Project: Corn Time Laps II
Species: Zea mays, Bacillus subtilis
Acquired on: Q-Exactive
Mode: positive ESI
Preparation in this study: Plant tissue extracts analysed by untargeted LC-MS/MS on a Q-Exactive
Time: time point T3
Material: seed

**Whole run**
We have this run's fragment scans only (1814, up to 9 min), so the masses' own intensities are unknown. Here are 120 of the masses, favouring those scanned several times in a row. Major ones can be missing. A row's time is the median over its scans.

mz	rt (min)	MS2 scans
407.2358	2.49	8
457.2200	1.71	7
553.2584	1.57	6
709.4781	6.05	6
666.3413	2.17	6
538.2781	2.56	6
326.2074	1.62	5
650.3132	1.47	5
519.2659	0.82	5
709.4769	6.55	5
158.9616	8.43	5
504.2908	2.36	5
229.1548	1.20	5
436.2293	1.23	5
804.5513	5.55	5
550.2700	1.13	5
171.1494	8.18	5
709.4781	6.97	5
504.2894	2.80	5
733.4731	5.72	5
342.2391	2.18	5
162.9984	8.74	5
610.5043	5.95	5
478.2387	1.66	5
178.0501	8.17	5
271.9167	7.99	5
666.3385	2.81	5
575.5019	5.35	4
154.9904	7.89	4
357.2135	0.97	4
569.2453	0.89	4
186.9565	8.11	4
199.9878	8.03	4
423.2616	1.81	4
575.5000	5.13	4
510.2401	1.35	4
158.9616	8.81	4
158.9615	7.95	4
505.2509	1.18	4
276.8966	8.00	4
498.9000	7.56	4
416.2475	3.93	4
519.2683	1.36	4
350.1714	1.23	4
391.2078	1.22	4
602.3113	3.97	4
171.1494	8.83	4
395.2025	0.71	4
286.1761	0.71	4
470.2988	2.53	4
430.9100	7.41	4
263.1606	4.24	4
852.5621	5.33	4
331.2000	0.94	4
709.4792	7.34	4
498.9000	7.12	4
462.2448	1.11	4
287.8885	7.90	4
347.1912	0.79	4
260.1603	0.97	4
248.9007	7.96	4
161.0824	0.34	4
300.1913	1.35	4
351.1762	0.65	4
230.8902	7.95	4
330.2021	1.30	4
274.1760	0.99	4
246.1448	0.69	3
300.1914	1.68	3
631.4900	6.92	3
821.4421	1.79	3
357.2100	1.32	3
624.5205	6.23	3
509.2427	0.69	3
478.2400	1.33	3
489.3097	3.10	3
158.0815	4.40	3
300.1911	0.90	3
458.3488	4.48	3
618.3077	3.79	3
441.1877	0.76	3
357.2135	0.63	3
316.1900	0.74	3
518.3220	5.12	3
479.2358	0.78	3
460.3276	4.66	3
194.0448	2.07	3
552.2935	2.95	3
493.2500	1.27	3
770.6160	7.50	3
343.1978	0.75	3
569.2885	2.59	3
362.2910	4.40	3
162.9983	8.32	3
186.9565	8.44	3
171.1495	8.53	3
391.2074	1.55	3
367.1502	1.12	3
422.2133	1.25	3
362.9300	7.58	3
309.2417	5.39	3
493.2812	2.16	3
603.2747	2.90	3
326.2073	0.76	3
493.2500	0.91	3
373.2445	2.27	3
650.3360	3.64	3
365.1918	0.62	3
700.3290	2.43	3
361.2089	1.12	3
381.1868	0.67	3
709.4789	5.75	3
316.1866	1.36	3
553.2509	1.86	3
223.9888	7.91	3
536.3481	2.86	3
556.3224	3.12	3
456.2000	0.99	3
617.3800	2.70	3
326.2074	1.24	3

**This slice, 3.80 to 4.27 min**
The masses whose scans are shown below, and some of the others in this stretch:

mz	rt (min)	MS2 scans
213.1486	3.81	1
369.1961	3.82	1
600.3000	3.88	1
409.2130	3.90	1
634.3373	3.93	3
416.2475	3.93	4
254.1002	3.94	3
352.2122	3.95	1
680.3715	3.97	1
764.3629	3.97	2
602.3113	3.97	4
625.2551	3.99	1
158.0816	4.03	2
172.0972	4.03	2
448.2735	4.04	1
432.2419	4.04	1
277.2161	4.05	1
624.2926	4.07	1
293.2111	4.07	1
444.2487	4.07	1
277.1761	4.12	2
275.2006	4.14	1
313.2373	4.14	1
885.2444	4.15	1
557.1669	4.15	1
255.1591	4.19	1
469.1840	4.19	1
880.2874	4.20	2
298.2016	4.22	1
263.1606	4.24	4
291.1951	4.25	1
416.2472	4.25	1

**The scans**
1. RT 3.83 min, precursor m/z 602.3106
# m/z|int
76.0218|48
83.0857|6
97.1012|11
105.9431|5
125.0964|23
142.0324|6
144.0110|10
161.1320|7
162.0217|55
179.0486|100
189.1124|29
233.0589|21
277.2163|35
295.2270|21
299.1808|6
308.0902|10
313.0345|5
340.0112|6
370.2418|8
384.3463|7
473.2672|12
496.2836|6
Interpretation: Likely formula C28H47N3O9S ([M+H]+, ion C28H48N3O9S+). Likely class: Carboxylic acids and derivatives.
Fragment ions: m/z 76.0218 C2H6NS+; m/z 83.0857 C6H11+; m/z 97.1012 C7H13+; m/z 125.0964 C8H13O+; m/z 142.0324 C6H8NOS+; m/z 144.0110 C5H6NO2S+; m/z 161.1320 C12H17+; m/z 162.0217 C5H8NO3S+; m/z 189.1124 C9H17O4+; m/z 277.2163 C18H29O2+; m/z 295.2270 C18H31O3+; m/z 473.2672 C23H41N2O6S+
Possible structures for C28H47N3O9S [M+H]+ (probability): CCCCCC(=O)CC(C=CCCCCCCCC(=O)O)SCC(NC(=O)CCC(N)C(=O)O)C(=O)NCC(=O)O (in silico) (0.06); CCCCCC=CC(CC(=O)CCCCCCCC(=O)O)SCC(NC(=O)CCC(N)C(=O)O)C(=O)NCC(=O)O (in silico) (0.06); other (0.88)

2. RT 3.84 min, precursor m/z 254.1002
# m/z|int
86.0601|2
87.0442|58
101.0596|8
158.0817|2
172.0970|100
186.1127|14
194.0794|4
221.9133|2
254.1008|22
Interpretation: [M+Na]+ of C10H17NO5; best candidate, uncertain: 2-[acetyl(2-acetyloxyethyl)amino]ethyl acetate, CC(=O)OCCN(CCOC(C)=O)C(C)=O. Likely class: Carboxylic acids and derivatives.
Fragment ions: m/z 87.0442 C4H7O2+; m/z 101.0596 C5H9O2+; m/z 172.0970 C8H14NO3+ (C2H3NaO2 lost); m/z 186.1127 C9H16NO3+ (CHNaO2 lost); m/z 254.1008 precursor
Possible structures for C10H17NO5 [M+Na]+ (probability): 2-[acetyl(2-acetyloxyethyl)amino]ethyl acetate, CC(=O)OCCN(CCOC(C)=O)C(C)=O (0.65); other (0.35)

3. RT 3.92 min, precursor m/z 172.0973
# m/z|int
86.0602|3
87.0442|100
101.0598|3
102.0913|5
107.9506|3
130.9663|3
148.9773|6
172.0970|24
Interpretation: Ion formula C8H14NO3+; adduct and structure open. A better scan would help confirm this.
Fragment ions: m/z 87.0442 C4H7O2+ (C4H7NO lost); m/z 102.0913 C5H12NO+ (C3H2O2 lost); m/z 172.0970 precursor

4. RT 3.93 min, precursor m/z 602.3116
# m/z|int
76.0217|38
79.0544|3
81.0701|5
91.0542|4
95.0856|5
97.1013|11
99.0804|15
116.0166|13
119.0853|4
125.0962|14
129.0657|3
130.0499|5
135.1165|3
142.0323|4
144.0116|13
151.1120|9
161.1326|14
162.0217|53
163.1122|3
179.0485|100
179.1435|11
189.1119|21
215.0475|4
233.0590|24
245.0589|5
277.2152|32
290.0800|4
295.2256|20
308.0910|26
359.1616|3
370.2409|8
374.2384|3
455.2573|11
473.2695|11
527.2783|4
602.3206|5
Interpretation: Likely formula C28H47N3O9S ([M+H]+, ion C28H48N3O9S+).
Fragment ions: m/z 76.0217 C2H6NS+; m/z 81.0701 C6H9+; m/z 91.0542 C7H7+; m/z 95.0856 C7H11+; m/z 97.1013 C7H13+; m/z 99.0804 C6H11O+; m/z 116.0166 C4H6NOS+; m/z 125.0962 C8H13O+; m/z 130.0499 C5H8NO3+; m/z 142.0323 C6H8NOS+; m/z 144.0116 C5H6NO2S+; m/z 151.1120 C10H15O+; m/z 161.1326 C12H17+; m/z 162.0217 C5H8NO3S+; m/z 179.1435 C12H19O+; m/z 189.1119 C9H17O4+; m/z 370.2409 C20H36NO3S+; m/z 455.2573 C23H39N2O5S+; m/z 473.2695 C23H41N2O6S+
Possible structures for C28H47N3O9S [M+H]+ (probability): CCCCCC(=O)CC(C=CCCCCCCCC(=O)O)SCC(NC(=O)CCC(N)C(=O)O)C(=O)NCC(=O)O (in silico) (0.06); CCCCCC=CC(CC(=O)CCCCCCCC(=O)O)SCC(NC(=O)CCC(N)C(=O)O)C(=O)NCC(=O)O (in silico) (0.06); other (0.88)

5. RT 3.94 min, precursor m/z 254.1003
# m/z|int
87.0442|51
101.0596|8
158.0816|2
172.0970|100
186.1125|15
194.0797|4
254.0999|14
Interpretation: [M+Na]+ of C10H17NO5; best candidate, uncertain: 2-[acetyl(2-acetyloxyethyl)amino]ethyl acetate, CC(=O)OCCN(CCOC(C)=O)C(C)=O.
Fragment ions: m/z 87.0442 C4H7O2+; m/z 101.0596 C5H9O2+; m/z 172.0970 C8H14NO3+ (C2H3NaO2 lost); m/z 186.1125 C9H16NO3+ (CHNaO2 lost); m/z 254.0999 precursor
Possible structures for C10H17NO5 [M+Na]+ (probability): 2-[acetyl(2-acetyloxyethyl)amino]ethyl acetate, CC(=O)OCCN(CCOC(C)=O)C(C)=O (0.65); other (0.35)

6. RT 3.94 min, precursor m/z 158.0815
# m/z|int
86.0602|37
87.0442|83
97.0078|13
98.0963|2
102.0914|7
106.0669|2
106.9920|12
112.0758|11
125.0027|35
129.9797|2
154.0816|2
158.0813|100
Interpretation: Best ion formula, uncertain: C7H12NO3+.
Fragment ions: m/z 86.0602 C4H8NO+ (C3H4O2 lost); m/z 87.0442 C4H7O2+ (C3H5NO lost); m/z 102.0914 C5H12NO+ (C2O2 lost); m/z 112.0758 C6H10NO+ (CH2O2 lost); m/z 158.0813 precursor

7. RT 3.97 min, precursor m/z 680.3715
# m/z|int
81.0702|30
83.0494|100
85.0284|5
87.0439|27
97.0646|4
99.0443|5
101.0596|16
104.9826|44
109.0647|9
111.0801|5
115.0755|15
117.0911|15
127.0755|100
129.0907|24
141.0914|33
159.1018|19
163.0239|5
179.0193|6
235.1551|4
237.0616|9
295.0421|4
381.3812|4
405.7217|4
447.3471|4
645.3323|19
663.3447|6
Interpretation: Precursor loses H2O + NH3 to 645.3323. By mass alone: 141.0914 C8H13O2+, 87.0439 C4H7O2+, 81.0702 C6H9+. Tentative formulas, best first: C28H58NO17+ 0.23.

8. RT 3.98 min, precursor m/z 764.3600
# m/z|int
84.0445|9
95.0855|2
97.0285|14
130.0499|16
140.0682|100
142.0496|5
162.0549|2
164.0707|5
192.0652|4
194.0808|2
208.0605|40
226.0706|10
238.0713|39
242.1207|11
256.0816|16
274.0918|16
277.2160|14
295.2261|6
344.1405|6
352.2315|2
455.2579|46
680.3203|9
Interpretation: By mass alone: 130.0499 C5H8NO3+, 84.0445 C4H6NO+.

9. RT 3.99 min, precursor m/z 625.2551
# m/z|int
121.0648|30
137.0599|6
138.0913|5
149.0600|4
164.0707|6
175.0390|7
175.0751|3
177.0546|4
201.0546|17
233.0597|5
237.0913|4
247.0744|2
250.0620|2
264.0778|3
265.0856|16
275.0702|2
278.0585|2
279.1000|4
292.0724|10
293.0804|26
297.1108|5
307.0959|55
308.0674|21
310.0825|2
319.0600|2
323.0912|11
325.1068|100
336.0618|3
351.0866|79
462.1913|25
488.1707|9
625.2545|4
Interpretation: [M+H]+ of C36H36N2O8; best candidate, uncertain: Grossamide or its isomer, COc1cc(C2Oc3c(OC)cc(C=CC(=O)NCCc4ccc(O)cc4)cc3C2C(=O)NCCc2ccc(O)cc2)ccc1O.
Fragment ions: m/z 121.0648 C8H9O+; m/z 137.0599 C8H9O2+; m/z 138.0913 C8H12NO+; m/z 164.0707 C9H10NO2+; m/z 175.0390 C10H7O3+; m/z 201.0546 C12H9O3+; m/z 233.0597 C16H9O2+; m/z 265.0856 C17H13O3+; m/z 293.0804 C18H13O4+; m/z 297.1108 C18H17O4+; m/z 307.0959 C19H15O4+; m/z 308.0674 C18H12O5+•; m/z 323.0912 C19H15O5+; m/z 325.1068 C19H17O5+; m/z 351.0866 C20H15O6+; m/z 462.1913 C27H28NO6+; m/z 488.1707 C28H26NO7+; m/z 625.2545 precursor
Possible structures for C36H36N2O8 [M+H]+ (probability): Grossamide or its isomer, COc1cc(C2Oc3c(OC)cc(C=CC(=O)NCCc4ccc(O)cc4)cc3C2C(=O)NCCc2ccc(O)cc2)ccc1O (0.54); COc1cc(C=C(C(=O)NCCc2ccc(O)cc2)C(=Cc2ccc(O)c(OC)c2)C(=O)NCCc2ccc(O)cc2)ccc1O (0.03); other (0.43)

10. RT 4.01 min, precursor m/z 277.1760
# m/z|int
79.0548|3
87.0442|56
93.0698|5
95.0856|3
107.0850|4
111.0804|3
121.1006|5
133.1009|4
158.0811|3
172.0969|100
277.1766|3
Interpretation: Best ion formula, uncertain: C12H25N2O5+.
Fragment ions: m/z 87.0442 C4H7O2+; m/z 93.0698 C7H9+; m/z 107.0850 C8H11+; m/z 121.1006 C9H13+; m/z 133.1009 C10H13+; m/z 172.0969 C8H14NO3+; m/z 277.1766 precursor

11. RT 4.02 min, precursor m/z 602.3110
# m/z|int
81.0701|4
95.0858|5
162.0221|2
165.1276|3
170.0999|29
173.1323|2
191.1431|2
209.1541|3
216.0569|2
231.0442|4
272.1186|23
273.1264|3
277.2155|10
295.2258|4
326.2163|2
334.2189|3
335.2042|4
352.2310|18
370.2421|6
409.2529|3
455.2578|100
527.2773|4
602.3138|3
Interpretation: Best ion formula, uncertain: C28H48N3O9S+. A better scan would help confirm this.
Fragment ions: m/z 81.0701 C6H9+; m/z 95.0858 C7H11+; m/z 170.0999 C9H16NS+; m/z 272.1186 C18H14N3+; m/z 277.2155 C18H29O2+; m/z 352.2310 C20H34NO2S+; m/z 455.2578 C23H39N2O5S+; m/z 602.3138 precursor

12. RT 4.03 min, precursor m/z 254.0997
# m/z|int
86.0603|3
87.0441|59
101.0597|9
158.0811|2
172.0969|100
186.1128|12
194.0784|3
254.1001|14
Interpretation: [M+Na]+ of C10H17NO5; best candidate, uncertain: 2-[acetyl(2-acetyloxyethyl)amino]ethyl acetate, CC(=O)OCCN(CCOC(C)=O)C(C)=O. Likely class: Carboxylic acids and derivatives.
Fragment ions: m/z 87.0441 C4H7O2+; m/z 101.0597 C5H9O2+; m/z 172.0969 C8H14NO3+ (C2H3NaO2 lost); m/z 186.1128 C9H16NO3+ (CHNaO2 lost); m/z 254.1001 precursor
Possible structures for C10H17NO5 [M+Na]+ (probability): 2-[acetyl(2-acetyloxyethyl)amino]ethyl acetate, CC(=O)OCCN(CCOC(C)=O)C(C)=O (0.65); other (0.35)

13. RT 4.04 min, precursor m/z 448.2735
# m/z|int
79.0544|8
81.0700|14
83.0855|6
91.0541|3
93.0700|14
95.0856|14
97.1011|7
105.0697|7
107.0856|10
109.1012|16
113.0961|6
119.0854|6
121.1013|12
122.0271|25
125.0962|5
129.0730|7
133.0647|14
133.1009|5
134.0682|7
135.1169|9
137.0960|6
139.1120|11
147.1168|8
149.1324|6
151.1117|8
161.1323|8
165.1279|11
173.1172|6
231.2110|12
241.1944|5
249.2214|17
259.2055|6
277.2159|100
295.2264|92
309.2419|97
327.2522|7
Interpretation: Best ion formula, uncertain: C22H42NO6S+.
Fragment ions: m/z 79.0544 C6H7+; m/z 81.0700 C6H9+; m/z 83.0855 C6H11+; m/z 93.0700 C7H9+; m/z 95.0856 C7H11+; m/z 97.1011 C7H13+; m/z 105.0697 C8H9+; m/z 107.0856 C8H11+; m/z 109.1012 C8H13+; m/z 113.0961 C7H13O+; m/z 119.0854 C9H11+; m/z 121.1013 C9H13+; m/z 122.0271 C3H8NO2S+; m/z 125.0962 C8H13O+; m/z 129.0730 C7H13S+; m/z 133.0647 C9H9O+; m/z 133.1009 C10H13+; m/z 135.1169 C10H15+; m/z 137.0960 C9H13O+; m/z 139.1120 C9H15O+; m/z 147.1168 C11H15+; m/z 149.1324 C11H17+; m/z 151.1117 C10H15O+; m/z 161.1323 C12H17+; m/z 165.1279 C11H17O+; m/z 173.1172 C9H17O3+; m/z 231.2110 C17H27+; m/z 241.1944 C18H25+; m/z 249.2214 C17H29O+; m/z 277.2159 C18H29O2+; m/z 295.2264 C18H31O3+; m/z 309.2419 C19H33O3+; m/z 327.2522 C19H35O4+

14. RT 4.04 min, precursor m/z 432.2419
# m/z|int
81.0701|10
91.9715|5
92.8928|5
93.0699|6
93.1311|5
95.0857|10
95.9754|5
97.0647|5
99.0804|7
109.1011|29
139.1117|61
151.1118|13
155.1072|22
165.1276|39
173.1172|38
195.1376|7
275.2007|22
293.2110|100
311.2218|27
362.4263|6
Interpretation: By mass alone: 155.1072 C9H15O2+, 109.1011 C8H13+, 95.0857 C7H11+, 93.0699 C7H9+, 81.0701 C6H9+. Tentative formulas, best first: C21H38NO6S+ 0.39.

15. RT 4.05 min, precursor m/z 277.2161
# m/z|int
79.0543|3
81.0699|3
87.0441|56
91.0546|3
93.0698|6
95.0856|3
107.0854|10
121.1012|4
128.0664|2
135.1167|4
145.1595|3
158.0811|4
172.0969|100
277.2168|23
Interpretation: Ion formula C18H29O2+; adduct and structure open. A better scan would help confirm this. Some main peaks are unassigned, so the spectrum may be mixed.

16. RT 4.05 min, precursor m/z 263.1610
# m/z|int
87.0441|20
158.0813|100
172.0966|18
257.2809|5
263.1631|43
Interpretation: Best ion formula, uncertain: C11H23N2O5+.
Fragment ions: m/z 87.0441 C4H7O2+; m/z 158.0813 C7H12NO3+; m/z 172.0966 C8H14NO3+ (C3H9NO2 lost); m/z 263.1631 precursor
Possible structures (probability): NCCOCCOCCNC(=O)CCCC(=O)O as [M+H]+ (0.06); 2-(butanoylamino)-5-ethoxy-5-oxopentanoic acid, CCCC(=O)NC(CCC(=O)OCC)C(=O)O as [M+NH4]+ (0.06); other (0.88)

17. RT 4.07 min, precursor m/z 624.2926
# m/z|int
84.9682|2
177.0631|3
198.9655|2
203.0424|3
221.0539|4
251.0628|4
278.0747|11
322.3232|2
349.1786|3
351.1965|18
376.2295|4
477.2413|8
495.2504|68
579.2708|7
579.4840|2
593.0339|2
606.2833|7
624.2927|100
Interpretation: Best ion formula, uncertain: C28H47N3NaO9S+. Likely class: Carboxylic acids and derivatives.
Fragment ions: m/z 203.0424 C8H8N2NaO3+; m/z 221.0539 C8H10N2NaO4+; m/z 495.2504 C23H40N2NaO6S+; m/z 579.2708 C27H44N2NaO8S+ (CH3NO lost); m/z 606.2833 C28H45N3NaO8S+ (H2O lost); m/z 624.2927 precursor

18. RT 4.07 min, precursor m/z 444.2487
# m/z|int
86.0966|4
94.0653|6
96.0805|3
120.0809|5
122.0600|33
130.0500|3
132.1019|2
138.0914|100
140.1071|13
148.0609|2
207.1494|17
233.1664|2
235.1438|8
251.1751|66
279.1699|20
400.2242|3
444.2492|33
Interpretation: By mass alone: 120.0809 C8H10N+, 94.0653 C6H8N+. Tentative formulas, best first: C24H34N3O5+ 0.28.

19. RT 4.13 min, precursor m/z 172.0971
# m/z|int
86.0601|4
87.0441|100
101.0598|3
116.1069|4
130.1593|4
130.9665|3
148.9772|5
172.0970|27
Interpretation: Ion formula C8H14NO3+; adduct and structure open. A better scan would help confirm this.
Fragment ions: m/z 87.0441 C4H7O2+ (C4H7NO lost); m/z 172.0970 precursor

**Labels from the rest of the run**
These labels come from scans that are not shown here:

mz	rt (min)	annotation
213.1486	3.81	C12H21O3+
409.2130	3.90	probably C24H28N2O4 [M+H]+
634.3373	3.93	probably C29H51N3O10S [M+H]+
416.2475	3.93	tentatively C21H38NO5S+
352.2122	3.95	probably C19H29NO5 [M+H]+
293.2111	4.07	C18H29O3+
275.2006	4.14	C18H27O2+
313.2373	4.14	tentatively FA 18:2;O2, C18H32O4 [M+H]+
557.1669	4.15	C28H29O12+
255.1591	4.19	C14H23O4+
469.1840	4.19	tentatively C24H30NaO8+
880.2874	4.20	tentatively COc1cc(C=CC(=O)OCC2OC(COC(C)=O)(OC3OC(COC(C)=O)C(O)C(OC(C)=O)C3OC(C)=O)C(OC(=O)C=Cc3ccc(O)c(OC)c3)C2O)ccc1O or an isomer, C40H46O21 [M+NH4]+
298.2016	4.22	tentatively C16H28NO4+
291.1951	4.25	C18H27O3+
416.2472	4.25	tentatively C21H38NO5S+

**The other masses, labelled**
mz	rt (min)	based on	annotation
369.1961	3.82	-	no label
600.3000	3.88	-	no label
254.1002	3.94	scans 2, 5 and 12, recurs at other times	tentatively 2-[acetyl(2-acetyloxyethyl)amino]ethyl acetate, C10H17NO5 [M+Na]+, usually a lab contaminant (perhaps background, or a peak's tail)
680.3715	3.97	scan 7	no label
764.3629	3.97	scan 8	no label
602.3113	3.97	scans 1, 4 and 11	probably C28H47N3O9S [M+H]+
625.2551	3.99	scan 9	tentatively Grossamide or its isomer, C36H36N2O8 [M+H]+
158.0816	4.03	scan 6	tentatively C7H12NO3+
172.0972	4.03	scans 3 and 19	probably C8H14NO3+
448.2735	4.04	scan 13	tentatively C22H42NO6S+
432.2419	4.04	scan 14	no label
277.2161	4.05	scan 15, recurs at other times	probably C18H29O2+ (the spectrum may be mixed) (perhaps background, or a peak's tail)
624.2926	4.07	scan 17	tentatively C28H47N3NaO9S+
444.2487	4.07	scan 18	no label
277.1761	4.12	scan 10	tentatively C12H25N2O5+
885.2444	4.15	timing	probably [M+Na]+ of the molecule that gives 880.2874 (C40H46O21)
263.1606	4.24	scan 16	tentatively C11H23N2O5+

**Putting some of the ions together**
- At 4.20 min, 2 masses probably come from one molecule, tentatively COc1cc(C=CC(=O)OCC2OC(COC(C)=O)(OC3OC(COC(C)=O)C(O)C(OC(C)=O)C3OC(C)=O)C(OC(=O)C=Cc3ccc(O)c(OC)c3)C2O)ccc1O or an isomer (C40H46O21): 880.2874 [M+NH4]+ and 885.2444 [M+Na]+.